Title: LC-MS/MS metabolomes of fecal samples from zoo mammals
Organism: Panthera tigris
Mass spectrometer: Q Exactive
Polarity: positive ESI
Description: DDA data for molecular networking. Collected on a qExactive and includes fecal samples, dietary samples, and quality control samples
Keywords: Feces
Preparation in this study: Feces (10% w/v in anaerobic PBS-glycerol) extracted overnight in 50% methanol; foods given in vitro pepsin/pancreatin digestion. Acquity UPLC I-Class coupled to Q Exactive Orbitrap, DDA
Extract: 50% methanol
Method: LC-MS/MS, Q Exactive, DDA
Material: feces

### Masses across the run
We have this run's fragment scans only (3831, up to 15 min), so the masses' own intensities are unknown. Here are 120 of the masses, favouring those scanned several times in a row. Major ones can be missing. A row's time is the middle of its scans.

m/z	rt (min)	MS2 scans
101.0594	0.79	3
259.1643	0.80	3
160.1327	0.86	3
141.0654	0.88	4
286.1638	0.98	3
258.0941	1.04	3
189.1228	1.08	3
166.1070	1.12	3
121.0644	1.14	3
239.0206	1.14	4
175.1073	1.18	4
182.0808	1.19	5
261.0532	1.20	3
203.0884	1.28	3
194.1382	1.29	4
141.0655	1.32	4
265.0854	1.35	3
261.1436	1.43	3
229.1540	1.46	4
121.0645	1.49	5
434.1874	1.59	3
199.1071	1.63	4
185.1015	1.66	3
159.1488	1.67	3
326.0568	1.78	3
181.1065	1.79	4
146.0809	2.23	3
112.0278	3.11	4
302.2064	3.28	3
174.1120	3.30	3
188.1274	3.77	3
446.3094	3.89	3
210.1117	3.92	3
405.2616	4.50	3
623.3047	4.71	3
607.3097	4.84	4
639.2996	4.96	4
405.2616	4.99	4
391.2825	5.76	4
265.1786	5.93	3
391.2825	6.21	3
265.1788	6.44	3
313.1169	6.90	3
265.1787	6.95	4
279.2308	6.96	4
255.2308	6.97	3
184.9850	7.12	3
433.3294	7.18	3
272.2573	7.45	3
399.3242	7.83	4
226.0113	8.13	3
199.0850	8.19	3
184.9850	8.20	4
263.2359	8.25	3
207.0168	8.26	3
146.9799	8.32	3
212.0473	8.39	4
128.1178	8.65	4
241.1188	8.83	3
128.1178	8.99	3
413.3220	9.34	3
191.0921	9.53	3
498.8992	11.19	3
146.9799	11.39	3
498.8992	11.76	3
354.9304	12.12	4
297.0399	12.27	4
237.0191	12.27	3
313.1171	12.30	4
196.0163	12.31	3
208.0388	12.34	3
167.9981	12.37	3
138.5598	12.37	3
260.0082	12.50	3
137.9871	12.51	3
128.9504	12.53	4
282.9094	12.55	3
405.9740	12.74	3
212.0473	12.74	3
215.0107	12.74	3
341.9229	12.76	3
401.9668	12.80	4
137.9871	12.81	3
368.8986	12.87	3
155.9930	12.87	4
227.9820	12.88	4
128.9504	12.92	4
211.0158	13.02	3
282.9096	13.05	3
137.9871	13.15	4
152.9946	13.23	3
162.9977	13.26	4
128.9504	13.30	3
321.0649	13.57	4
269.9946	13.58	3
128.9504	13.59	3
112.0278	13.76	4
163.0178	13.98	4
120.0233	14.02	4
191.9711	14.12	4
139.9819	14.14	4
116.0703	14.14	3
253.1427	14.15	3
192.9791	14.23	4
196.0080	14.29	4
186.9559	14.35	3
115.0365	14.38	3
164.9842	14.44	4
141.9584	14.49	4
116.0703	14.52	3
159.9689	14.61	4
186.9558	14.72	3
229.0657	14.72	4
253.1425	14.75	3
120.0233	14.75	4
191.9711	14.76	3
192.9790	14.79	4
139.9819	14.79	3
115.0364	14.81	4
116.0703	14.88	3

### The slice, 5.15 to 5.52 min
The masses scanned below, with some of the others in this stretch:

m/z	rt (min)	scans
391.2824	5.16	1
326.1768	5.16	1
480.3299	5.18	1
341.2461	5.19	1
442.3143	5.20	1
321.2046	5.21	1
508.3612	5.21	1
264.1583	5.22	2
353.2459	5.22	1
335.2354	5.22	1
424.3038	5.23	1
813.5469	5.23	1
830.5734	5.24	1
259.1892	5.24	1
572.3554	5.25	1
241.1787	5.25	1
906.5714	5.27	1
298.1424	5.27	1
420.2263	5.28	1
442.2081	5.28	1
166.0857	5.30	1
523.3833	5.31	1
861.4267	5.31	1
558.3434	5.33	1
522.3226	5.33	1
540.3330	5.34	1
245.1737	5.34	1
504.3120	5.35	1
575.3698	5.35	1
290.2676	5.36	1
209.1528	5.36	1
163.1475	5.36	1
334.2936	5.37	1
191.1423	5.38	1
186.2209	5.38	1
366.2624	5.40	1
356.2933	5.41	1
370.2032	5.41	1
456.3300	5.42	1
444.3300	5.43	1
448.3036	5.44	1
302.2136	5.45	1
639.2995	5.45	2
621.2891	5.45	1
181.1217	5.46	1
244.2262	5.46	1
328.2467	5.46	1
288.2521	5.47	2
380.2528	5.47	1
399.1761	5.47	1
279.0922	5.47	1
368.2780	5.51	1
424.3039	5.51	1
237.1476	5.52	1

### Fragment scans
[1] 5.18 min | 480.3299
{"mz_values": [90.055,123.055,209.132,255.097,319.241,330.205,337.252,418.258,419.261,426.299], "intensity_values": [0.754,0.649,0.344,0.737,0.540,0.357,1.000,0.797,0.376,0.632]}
Formula C27H45NO6, ion [M+H]+. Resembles Ala-CA (CC(NC(=O)CCC(C)C1CCC2C3C(O)CC4CC(O)CCC4(C)C3CC(O)C12C)C(=O)O) but not peak for peak; possibly an isomer.
Peak assignments:
  426.299 C27H40NO3+ (3 H2O lost)
  337.252 C24H33O+
  319.241 C24H31+
  209.132 C16H17+
  90.055 C3H8NO2+

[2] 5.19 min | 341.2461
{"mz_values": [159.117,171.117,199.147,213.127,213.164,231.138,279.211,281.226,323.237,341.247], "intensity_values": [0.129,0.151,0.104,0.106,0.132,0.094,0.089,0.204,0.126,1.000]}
Ion C23H33O2+, likely [M+H-2H2O]+ of C23H36O4; structure open. (p = 0.84). Likely class: Steroids and steroid derivatives.
Candidates for C23H36O4 [M+H-2H2O]+, with the chance of each:
  CC(CC(=O)O)C1CCC2C3C=CC4CC(O)CCC4(C)C3CC(O)C12C: 0.08
  CC(CC(=O)O)C1C=CC2C3C(O)CC4CC(O)CCC4(C)C3CCC12C (in silico): 0.03
  not listed: 0.89
Peak assignments:
  341.247 precursor
  323.237 C23H31O+ (H2O lost)
  281.226 C21H29+ (C2H4O2 lost)
  279.211 C21H27+ (C2H6O2 lost)
  231.138 C15H19O2+
  213.164 C16H21+
  213.127 C15H17O+
  199.147 C15H19+
  171.117 C13H15+
  159.117 C12H15+

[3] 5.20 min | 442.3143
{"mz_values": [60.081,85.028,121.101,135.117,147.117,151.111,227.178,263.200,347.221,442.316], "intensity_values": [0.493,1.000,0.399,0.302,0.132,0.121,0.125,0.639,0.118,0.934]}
Fragments are those of a acylcarnitine. Mass fits CAR 17:2;O2, C24H43NO6, as [M+H]+.
Peak assignments:
  442.316 precursor
  347.221 C21H31O4+
  263.200 C17H27O2+
  227.178 C17H23+
  151.111 C10H15O+
  147.117 C11H15+
  135.117 C10H15+
  121.101 C9H13+
  85.028 C4H5O2+
  60.081 C3H10N+

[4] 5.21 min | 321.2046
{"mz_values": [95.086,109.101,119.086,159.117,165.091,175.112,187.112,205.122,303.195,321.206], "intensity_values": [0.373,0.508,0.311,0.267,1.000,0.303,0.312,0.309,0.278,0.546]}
Ion formula C19H29O4+; adduct and structure open. (p = 0.99).
Peak assignments:
  321.206 precursor
  303.195 C19H27O3+ (H2O lost)
  205.122 C13H17O2+
  187.112 C13H15O+
  175.112 C12H15O+
  165.091 C10H13O2+
  159.117 C12H15+
  119.086 C9H11+
  109.101 C8H13+
  95.086 C7H11+

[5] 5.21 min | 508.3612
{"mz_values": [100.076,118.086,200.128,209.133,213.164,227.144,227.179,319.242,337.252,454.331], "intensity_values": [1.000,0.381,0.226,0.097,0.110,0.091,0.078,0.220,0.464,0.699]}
Ion C29H50NO6+, likely [M+H]+ of C29H49NO6; structure open. (p = 0.93). Likely class: Steroids and steroid derivatives.
Peak assignments:
  454.331 C29H44NO3+ (3 H2O lost)
  227.179 C17H23+
  227.144 C16H19O+
  213.164 C16H21+
  209.133 C16H17+
  200.128 C10H18NO3+
  118.086 C5H12NO2+
  100.076 C5H10NO+

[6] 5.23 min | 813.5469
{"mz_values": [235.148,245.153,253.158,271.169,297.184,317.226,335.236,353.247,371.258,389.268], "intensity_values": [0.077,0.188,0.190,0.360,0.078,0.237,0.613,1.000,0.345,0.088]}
Ion formula C48H77O10+; adduct and structure open. (p = 1.00). Likely class: Steroids and steroid derivatives.
Peak assignments:
  389.268 C24H37O4+
  371.258 C24H35O3+
  353.247 C24H33O2+
  335.236 C24H31O+
  317.226 C24H29+
  297.184 C20H25O2+
  271.169 C18H23O2+
  253.158 C18H21O+
  245.153 C16H21O2+
  235.148 C18H19+

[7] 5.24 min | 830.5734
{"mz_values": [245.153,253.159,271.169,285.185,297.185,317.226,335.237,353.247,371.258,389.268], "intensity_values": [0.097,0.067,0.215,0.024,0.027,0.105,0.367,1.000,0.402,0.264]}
Likely 3-Dehydrocholic acid, CC(CCC(=O)O)C1CCC2C3C(O)CC4CC(=O)CCC4(C)C3CC(O)C12C or a close isomer (C24H38O5, [2M+NH4]+). (p = 0.74). Likely class: Steroids and steroid derivatives. Another ion of the same compound would help confirm this.
Peak assignments:
  389.268 C24H37O4+
  371.258 C24H35O3+
  353.247 C24H33O2+
  335.237 C24H31O+
  317.226 C24H29+
  271.169 C18H23O2+
  253.159 C18H21O+
  245.153 C16H21O2+

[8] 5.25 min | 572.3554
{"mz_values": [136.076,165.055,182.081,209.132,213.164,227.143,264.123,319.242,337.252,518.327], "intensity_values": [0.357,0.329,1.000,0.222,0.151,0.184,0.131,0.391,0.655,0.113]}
Level 2: Tyr-CA | C33H49NO7 | [M+H]+ | CC(CCC(=O)NC(Cc1ccc(O)cc1)C(=O)O)C1CCC2C3C(O)CC4CC(O)CCC4(C)C3CC(O)C12C.
Peak assignments:
  518.327 C33H44NO4+ (3 H2O lost)
  337.252 C24H33O+
  319.242 C24H31+
  264.123 C14H18NO4+
  227.143 C16H19O+
  213.164 C16H21+
  209.132 C16H17+
  182.081 C9H12NO3+
  165.055 C9H9O3+
  136.076 C8H10NO+ tyrosine immonium

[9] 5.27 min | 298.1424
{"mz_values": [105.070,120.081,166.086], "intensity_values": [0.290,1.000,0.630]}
Ion C18H20NO3+, likely [M+H]+ of C18H19NO3; structure open. (p = 0.99). Likely class: Carboxylic acids and derivatives.
Peak assignments:
  166.086 C9H12NO2+
  120.081 C8H10N+
  105.070 C8H9+

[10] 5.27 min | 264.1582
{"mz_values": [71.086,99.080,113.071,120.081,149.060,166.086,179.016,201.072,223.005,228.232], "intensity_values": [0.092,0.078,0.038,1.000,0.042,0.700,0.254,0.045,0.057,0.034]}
Ion C15H22NO3+, likely [M+H]+ of C15H21NO3; structure open. (p = 0.95). Likely class: Carboxylic acids and derivatives.
Candidates for C15H21NO3 [M+H]+, with the chance of each:
  Phe-C6:0, CCCCCC(=O)NC(Cc1ccccc1)C(=O)O: 0.10
  2-(4-methylpentanoylamino)-3-phenylpropanoic acid, CC(C)CCC(=O)NC(Cc1ccccc1)C(=O)O: 0.07
  not listed: 0.83
Peak assignments:
  166.086 C9H12NO2+ (C6H10O lost)
  149.060 C9H9O2+
  120.081 C8H10N+
  99.080 C6H11O+
  71.086 C5H11+

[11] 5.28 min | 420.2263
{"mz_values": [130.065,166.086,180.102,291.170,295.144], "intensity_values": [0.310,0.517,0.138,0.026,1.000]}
Ion formula probably C25H30N3O3+. (p = 0.61).
Peak assignments:
  295.144 C18H19N2O2+
  180.102 C10H14NO2+
  166.086 C9H12NO2+
  130.065 C9H8N+

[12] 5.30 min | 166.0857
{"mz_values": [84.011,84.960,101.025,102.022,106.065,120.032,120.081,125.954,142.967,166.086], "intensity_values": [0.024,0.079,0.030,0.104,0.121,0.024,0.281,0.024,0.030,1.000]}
Ion C9H12NO2+, likely [M+H]+ of C9H11NO2; structure open. (p = 0.99).
Peak assignments:
  166.086 precursor
  120.081 C8H10N+ (CH2O2 lost)
  106.065 C7H8N+ (C2H4O2 lost)

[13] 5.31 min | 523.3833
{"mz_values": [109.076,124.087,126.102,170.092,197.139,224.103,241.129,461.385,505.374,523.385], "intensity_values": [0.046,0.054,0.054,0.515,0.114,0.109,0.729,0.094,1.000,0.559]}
Ion C28H51N4O5+, likely [M+H]+ of C28H50N4O5; structure open. (p = 0.91).
Candidates for C28H50N4O5 [M+H]+, with the chance of each:
  CCCCCCC(O)CCCCCCCCCCC(=O)NCCC(=O)NC(Cc1cncn1C)C(=O)O (in silico): 0.22
  not listed: 0.78
Peak assignments:
  523.385 precursor
  505.374 C28H49N4O4+ (H2O lost)
  461.385 C27H49N4O2+ (CH2O3 lost)
  241.129 C10H17N4O3+
  224.103 C10H14N3O3+
  197.139 C9H17N4O+
  170.092 C7H12N3O2+
  126.102 C6H12N3+
  124.087 C6H10N3+
  109.076 C6H9N2+

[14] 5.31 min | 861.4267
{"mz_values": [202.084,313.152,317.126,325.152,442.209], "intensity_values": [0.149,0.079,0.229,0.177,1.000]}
Ion formula probably C50H58N6NaO6+. (p = 0.79).
Peak assignments:
  317.126 C18H18N2NaO2+
  313.152 C16H22N2NaO3+
  202.084 C10H13NNaO2+

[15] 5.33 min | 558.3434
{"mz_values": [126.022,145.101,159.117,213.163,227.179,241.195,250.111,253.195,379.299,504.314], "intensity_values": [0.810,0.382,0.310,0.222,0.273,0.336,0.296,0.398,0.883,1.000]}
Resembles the [M+H]+ spectrum of Taurocholic acid (CC(CCC(O)=NCCS(=O)(=O)O)C1CCC2C3C(O)CC4CC(O)CCC4(C)C3CC(O)C12C, m/z 516.2990); the precursor differs by +C3H6. That gives C29H51NO7S ([M+H]+). The link is tentative.
Peak assignments:
  504.314 C29H46NO4S+ (3 H2O lost)
  379.299 C27H39O+
  253.195 C19H25+
  250.111 C10H20NO4S+
  241.195 C18H25+
  227.179 C17H23+
  213.163 C16H21+
  159.117 C12H15+
  145.101 C11H13+
  126.022 C2H8NO3S+

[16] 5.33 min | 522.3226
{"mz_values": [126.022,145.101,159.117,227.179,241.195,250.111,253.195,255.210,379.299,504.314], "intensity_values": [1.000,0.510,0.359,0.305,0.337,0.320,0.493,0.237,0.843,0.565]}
Comes out with scan 15, and the two masses fit one molecule, C29H51NO7S, as [M+H]+ there and [M+H-2H2O]+ here. So this ion is probably C29H48NO5S+.
Peak assignments:
  504.314 C29H46NO4S+ (H2O lost)
  379.299 C27H39O+
  255.210 C19H27+
  253.195 C19H25+
  250.111 C10H20NO4S+
  241.195 C18H25+
  227.179 C17H23+
  159.117 C12H15+
  145.101 C11H13+
  126.022 C2H8NO3S+

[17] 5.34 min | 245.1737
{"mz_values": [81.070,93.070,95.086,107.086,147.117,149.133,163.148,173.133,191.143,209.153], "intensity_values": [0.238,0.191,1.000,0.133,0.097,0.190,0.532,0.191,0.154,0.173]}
Ion formula C13H25O4+; adduct and structure open. (p = 1.00).
Peak assignments:
  209.153 C13H21O2+ (2 H2O lost)
  191.143 C13H19O+ (3 H2O lost)
  173.133 C13H17+
  163.148 C12H19+
  149.133 C11H17+
  147.117 C11H15+
  107.086 C8H11+
  95.086 C7H11+
  93.070 C7H9+
  81.070 C6H9+

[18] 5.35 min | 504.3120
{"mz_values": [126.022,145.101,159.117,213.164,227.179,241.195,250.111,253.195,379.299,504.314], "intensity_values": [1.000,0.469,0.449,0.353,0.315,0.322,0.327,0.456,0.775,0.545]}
Ion formula probably C29H46NO4S+. Another ion of the same compound would help confirm this. (p = 0.68).
Peak assignments:
  504.314 precursor
  379.299 C27H39O+
  253.195 C19H25+
  250.111 C10H20NO4S+
  241.195 C18H25+
  227.179 C17H23+
  213.164 C16H21+
  159.117 C12H15+
  145.101 C11H13+
  126.022 C2H8NO3S+

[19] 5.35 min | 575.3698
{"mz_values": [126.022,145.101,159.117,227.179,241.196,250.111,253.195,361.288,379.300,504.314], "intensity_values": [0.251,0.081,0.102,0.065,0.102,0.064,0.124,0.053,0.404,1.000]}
Comes out with scan 15, and the two masses fit one molecule, C29H51NO7S, as [M+H]+ there and [M+NH4]+ here. So this ion is probably C29H55N2O7S+.
Candidates for C29H51NO7S [M+NH4]+, with the chance of each:
  CC(CCCC(C)C1CCC2C3C(O)CC4CC(O)CCC4(C)C3CC(O)C12C)C(=O)NCCS(=O)(=O)O: 0.48
  CC(CCCC(C)C1CCC2C3C(O)CC4CC(O)CC(O)C4(C)C3CCC12C)C(=O)NCCS(=O)(=O)O: 0.04
  not listed: 0.48
Peak assignments:
  504.314 C29H46NO4S+
  253.195 C19H25+
  250.111 C10H20NO4S+
  241.196 C18H25+
  227.179 C17H23+
  159.117 C12H15+
  145.101 C11H13+
  126.022 C2H8NO3S+

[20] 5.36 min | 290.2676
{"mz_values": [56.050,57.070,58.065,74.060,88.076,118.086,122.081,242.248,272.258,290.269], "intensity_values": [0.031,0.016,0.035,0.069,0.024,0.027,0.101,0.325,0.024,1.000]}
Ion C16H36NO3+, likely [M+H]+ of C16H35NO3; structure open. (p = 0.90). Likely class: Organonitrogen compounds.
Candidates for C16H35NO3 [M+H]+, with the chance of each:
  N,N-bis(2-hydroxyethyl)dodecan-1-amine oxide, CCCCCCCCCCCC[N+]([O-])(CCO)CCO: 0.49
  not listed: 0.51
Peak assignments:
  290.269 precursor
  272.258 C16H34NO2+ (H2O lost)
  242.248 C15H32NO+ (CH4O2 lost)
  122.081 C4H12NO3+
  118.086 C5H12NO2+
  88.076 C4H10NO+
  74.060 C3H8NO+
  58.065 C3H8N+
  57.070 C4H9+
  56.050 C3H6N+

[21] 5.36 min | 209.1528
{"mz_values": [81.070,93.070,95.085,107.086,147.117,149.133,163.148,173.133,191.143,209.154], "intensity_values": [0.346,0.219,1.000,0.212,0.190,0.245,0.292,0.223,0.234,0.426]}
Ion formula C13H21O2+; adduct and structure open. (p = 1.00).
Peak assignments:
  209.154 precursor
  191.143 C13H19O+ (H2O lost)
  173.133 C13H17+ (2 H2O lost)
  163.148 C12H19+ (CH2O2 lost)
  149.133 C11H17+ (C2H4O2 lost)
  147.117 C11H15+ (C2H6O2 lost)
  107.086 C8H11+
  95.085 C7H11+
  93.070 C7H9+
  81.070 C6H9+

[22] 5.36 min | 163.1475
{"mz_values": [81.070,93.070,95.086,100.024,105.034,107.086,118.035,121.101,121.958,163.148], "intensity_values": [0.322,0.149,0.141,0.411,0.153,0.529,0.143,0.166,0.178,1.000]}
Ion formula C12H19+; adduct and structure open. Possibly formed in the source. (p = 0.98).
Peak assignments:
  163.148 precursor
  121.101 C9H13+ (C3H6 lost)
  107.086 C8H11+ (C4H8 lost)
  95.086 C7H11+ (C5H8 lost)
  93.070 C7H9+ (C5H10 lost)
  81.070 C6H9+ (C6H10 lost)

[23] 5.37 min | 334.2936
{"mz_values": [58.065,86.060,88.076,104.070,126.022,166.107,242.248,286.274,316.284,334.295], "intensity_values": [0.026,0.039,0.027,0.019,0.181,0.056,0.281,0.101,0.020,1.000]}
Ion C18H40NO4+, likely [M+H]+ of C18H39NO4; structure open. (p = 0.91). Likely class: Organonitrogen compounds.
Candidates for C18H39NO4 [M+H]+, with the chance of each:
  CCCCCCCCCCCC[N+]([O-])(CCO)CCOCCO (in silico): 0.12
  3-[2,3-dihydroxypropyl(dodecyl)amino]propane-1,2-diol, CCCCCCCCCCCCN(CC(O)CO)CC(O)CO: 0.11
  not listed: 0.77
Peak assignments:
  334.295 precursor
  316.284 C18H38NO3+ (H2O lost)
  286.274 C17H36NO2+ (CH4O2 lost)
  242.248 C15H32NO+ (C3H8O3 lost)
  166.107 C6H16NO4+
  104.070 C4H10NO2+
  88.076 C4H10NO+
  86.060 C4H8NO+
  58.065 C3H8N+

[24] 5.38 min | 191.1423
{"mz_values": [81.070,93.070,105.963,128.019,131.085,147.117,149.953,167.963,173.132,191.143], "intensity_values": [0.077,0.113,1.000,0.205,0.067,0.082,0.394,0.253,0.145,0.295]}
Ion formula probably C13H19O+. Some main peaks are unassigned, so the spectrum may be mixed.

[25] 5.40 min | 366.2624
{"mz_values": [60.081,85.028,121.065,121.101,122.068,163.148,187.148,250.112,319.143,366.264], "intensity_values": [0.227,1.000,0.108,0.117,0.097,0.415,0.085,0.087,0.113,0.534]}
CAR 14:3, C21H35NO4, [M+H]+; acylcarnitine by its class-specific fragments.
Peak assignments:
  366.264 precursor
  187.148 C14H19+
  163.148 C12H19+
  121.101 C9H13+
  121.065 C8H9O+
  85.028 C4H5O2+
  60.081 C3H10N+

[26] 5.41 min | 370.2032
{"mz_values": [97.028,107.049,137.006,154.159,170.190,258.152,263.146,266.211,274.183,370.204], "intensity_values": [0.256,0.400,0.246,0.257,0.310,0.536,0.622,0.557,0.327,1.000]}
Ion formula C19H32NO4S+; adduct and structure open. (p = 0.95).
Peak assignments:
  370.204 precursor
  274.183 C14H28NO2S+ (C5H4O2 lost)
  266.211 C16H28NO2+
  263.146 C16H23OS+
  258.152 C13H24NO2S+
  170.190 C11H24N+
  154.159 C10H20N+
  137.006 C7H5OS+
  107.049 C7H7O+
  97.028 C5H5O2+

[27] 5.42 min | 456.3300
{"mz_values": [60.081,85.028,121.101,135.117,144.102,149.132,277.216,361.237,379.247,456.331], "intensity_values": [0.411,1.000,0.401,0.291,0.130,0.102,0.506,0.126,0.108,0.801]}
Lipid: CAR 18:2;O2 (C25H45NO6, [M+H]+). The places of the oxygens and of any double bond are not determined.
Peak assignments:
  456.331 precursor
  379.247 C22H35O5+
  361.237 C22H33O4+
  277.216 C18H29O2+
  149.132 C11H17+
  144.102 C7H14NO2+
  135.117 C10H15+
  121.101 C9H13+
  85.028 C4H5O2+
  60.081 C3H10N+

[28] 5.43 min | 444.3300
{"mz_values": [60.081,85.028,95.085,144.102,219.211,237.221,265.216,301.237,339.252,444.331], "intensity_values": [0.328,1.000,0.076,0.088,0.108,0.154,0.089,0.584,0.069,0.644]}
Level 3: CAR 17:1;O2 | C24H45NO6 | [M+H]+.
Peak assignments:
  444.331 precursor
  339.252 C20H35O4+
  301.237 C17H33O4+
  265.216 C17H29O2+
  237.221 C16H29O+
  219.211 C16H27+
  144.102 C7H14NO2+
  95.085 C7H11+
  85.028 C4H5O2+
  60.081 C3H10N+

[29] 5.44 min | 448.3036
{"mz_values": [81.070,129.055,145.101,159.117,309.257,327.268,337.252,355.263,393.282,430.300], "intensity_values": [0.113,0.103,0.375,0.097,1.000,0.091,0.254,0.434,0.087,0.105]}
Ion formula C26H42NO5+; adduct and structure open. (p = 1.00). Likely class: Steroids and steroid derivatives.
Peak assignments:
  355.263 C24H35O2+ (C2H7NO3 lost)
  337.252 C24H33O+
  327.268 C23H35O+
  309.257 C23H33+
  159.117 C12H15+
  145.101 C11H13+
  129.055 C6H9O3+
  81.070 C6H9+

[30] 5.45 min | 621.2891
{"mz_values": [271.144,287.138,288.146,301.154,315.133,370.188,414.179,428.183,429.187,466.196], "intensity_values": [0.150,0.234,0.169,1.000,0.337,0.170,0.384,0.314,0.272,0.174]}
Ion C33H41N4O8+, likely [M+H]+ of C33H40N4O8; structure open. (p = 0.95). Likely class: Tetrapyrroles and derivatives.
Peak assignments:
  466.196 C25H28N3O6+
  414.179 C22H26N2O6+•
  370.188 C21H26N2O4+•
  315.133 C17H19N2O4+
  301.154 C17H21N2O3+
  288.146 C16H20N2O3+•
  287.138 C16H19N2O3+
  271.144 C16H19N2O2+

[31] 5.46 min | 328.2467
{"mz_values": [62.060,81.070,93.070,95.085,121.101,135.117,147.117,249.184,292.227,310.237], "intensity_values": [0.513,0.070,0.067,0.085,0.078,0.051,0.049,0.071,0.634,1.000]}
Tentatively the lipid NAE 16:2;O2 (C18H33NO4, [M+H]+). (p = 0.67).
Peak assignments:
  310.237 C18H32NO3+ (H2O lost)
  292.227 C18H30NO2+ (2 H2O lost)
  249.184 C16H25O2+
  147.117 C11H15+
  135.117 C10H15+
  121.101 C9H13+
  95.085 C7H11+
  93.070 C7H9+
  81.070 C6H9+
  62.060 C2H8NO+

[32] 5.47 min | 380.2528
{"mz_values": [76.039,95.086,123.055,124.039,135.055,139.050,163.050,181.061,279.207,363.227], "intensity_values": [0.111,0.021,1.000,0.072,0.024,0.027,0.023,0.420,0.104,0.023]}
Ion formula probably C20H34N3O4+. (p = 0.89).
Peak assignments:
  279.207 C16H27N2O2+
  181.061 C8H9N2O3+
  124.039 C6H6NO2+
  123.055 C6H7N2O+
  76.039 C2H6NO2+

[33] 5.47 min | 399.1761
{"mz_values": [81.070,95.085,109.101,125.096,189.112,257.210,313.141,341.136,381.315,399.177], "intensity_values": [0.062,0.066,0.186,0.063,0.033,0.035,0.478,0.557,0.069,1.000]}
Ion formula probably C21H28NaO6+. (p = 0.54).
Peak assignments:
  399.177 precursor
  341.136 C18H22NaO5+ (C3H6O lost)
  313.141 C17H22NaO4+ (C4H6O2 lost)
  189.112 C9H17O4+
  125.096 C8H13O+
  109.101 C8H13+
  95.085 C7H11+
  81.070 C6H9+

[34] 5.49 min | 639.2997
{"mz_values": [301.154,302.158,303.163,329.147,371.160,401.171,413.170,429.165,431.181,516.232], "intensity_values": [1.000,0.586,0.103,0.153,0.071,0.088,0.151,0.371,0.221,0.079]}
Ion formula C33H43N4O9+; adduct and structure open. Another ion of the same compound would help confirm this. (p = 0.91).
Peak assignments:
  516.232 C26H34N3O8+
  431.181 C22H27N2O7+
  429.165 C22H25N2O7+
  413.170 C22H25N2O6+
  401.171 C21H25N2O6+
  371.160 C20H23N2O5+
  329.147 C15H23NO7+•
  302.158 C12H22N4O5+•
  301.154 C17H21N2O3+

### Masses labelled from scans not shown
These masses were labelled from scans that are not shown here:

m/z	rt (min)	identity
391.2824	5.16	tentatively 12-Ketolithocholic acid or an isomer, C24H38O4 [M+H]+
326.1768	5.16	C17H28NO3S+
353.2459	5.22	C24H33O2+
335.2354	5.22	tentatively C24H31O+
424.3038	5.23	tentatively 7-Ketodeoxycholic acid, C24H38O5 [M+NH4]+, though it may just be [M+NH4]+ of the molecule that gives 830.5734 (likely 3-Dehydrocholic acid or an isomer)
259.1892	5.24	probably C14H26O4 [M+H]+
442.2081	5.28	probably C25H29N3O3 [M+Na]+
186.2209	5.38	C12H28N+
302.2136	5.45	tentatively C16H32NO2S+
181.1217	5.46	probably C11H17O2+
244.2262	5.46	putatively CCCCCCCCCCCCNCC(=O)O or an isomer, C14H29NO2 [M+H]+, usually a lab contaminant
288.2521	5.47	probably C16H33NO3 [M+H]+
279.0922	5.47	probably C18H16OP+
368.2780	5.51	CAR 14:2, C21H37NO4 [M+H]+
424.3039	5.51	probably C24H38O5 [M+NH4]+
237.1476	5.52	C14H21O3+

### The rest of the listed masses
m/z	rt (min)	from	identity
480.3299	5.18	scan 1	tentatively Ala-CA or an isomer, C27H45NO6 [M+H]+
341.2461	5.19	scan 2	probably C23H36O4 [M+H-2H2O]+
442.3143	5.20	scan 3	CAR 17:2;O2, C24H43NO6 [M+H]+
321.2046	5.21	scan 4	C19H29O4+
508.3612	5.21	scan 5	probably C29H49NO6 [M+H]+
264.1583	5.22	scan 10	probably C15H21NO3 [M+H]+
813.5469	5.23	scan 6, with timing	probably [2M+H]+ of the molecule that gives 830.5734 (likely 3-Dehydrocholic acid or an isomer)
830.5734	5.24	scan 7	likely 3-Dehydrocholic acid or an isomer, C24H38O5 [2M+NH4]+
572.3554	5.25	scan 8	putatively Tyr-CA, C33H49NO7 [M+H]+
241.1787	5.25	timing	probably [M+H-H2O]+ of the molecule that gives 259.1892 (C14H26O4)
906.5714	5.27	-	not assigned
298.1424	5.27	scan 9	probably C18H19NO3 [M+H]+
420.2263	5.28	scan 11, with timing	probably [M+H]+ of the molecule that gives 442.2081 (C25H29N3O3)
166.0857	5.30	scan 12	probably C9H11NO2 [M+H]+
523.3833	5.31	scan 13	probably C28H50N4O5 [M+H]+
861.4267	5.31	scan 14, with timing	probably [2M+Na]+ of the molecule that gives 442.2081 (C25H29N3O3)
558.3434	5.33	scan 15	probably C29H51NO7S [M+H]+
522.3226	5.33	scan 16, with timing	probably [M+H-2H2O]+ of the molecule that gives 558.3434 (C29H51NO7S)
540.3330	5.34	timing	probably [M+H-H2O]+ of the molecule that gives 558.3434 (C29H51NO7S)
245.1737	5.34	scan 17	C13H25O4+
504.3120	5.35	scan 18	tentatively C29H46NO4S+
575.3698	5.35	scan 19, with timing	probably [M+NH4]+ of the molecule that gives 558.3434 (C29H51NO7S)
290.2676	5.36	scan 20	probably C16H35NO3 [M+H]+
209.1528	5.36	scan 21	C13H21O2+
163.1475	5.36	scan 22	C12H19+
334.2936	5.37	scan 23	probably C18H39NO4 [M+H]+
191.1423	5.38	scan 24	tentatively C13H19O+ (the spectrum may be mixed)
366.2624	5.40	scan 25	CAR 14:3, C21H35NO4 [M+H]+
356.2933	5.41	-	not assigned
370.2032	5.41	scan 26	C19H32NO4S+
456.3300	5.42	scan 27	CAR 18:2;O2, C25H45NO6 [M+H]+
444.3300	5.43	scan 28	CAR 17:1;O2, C24H45NO6 [M+H]+
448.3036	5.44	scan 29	C26H42NO5+
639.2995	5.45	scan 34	probably C33H43N4O9+
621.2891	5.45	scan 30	probably C33H40N4O8 [M+H]+
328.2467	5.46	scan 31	tentatively NAE 16:2;O2, C18H33NO4 [M+H]+
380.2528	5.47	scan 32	tentatively C20H34N3O4+
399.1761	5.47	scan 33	tentatively C21H28NaO6+

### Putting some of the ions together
- At 5.24 min, 2 masses probably come from one molecule, likely 3-Dehydrocholic acid or an isomer (C24H38O5): 830.5734 [2M+NH4]+ and 813.5469 [2M+H]+.
- At 5.24 min, 2 masses probably come from one molecule, C14H26O4: 259.1892 [M+H]+ and 241.1787 [M+H-H2O]+.
- At 5.28 min, 3 masses probably come from one molecule, C25H29N3O3: 442.2081 [M+Na]+, 420.2263 [M+H]+ and 861.4267 [2M+Na]+.
- At 5.33 min, 4 masses probably come from one molecule, C29H51NO7S: 558.3434 [M+H]+, 575.3698 [M+NH4]+, 540.3330 [M+H-H2O]+ and 522.3226 [M+H-2H2O]+.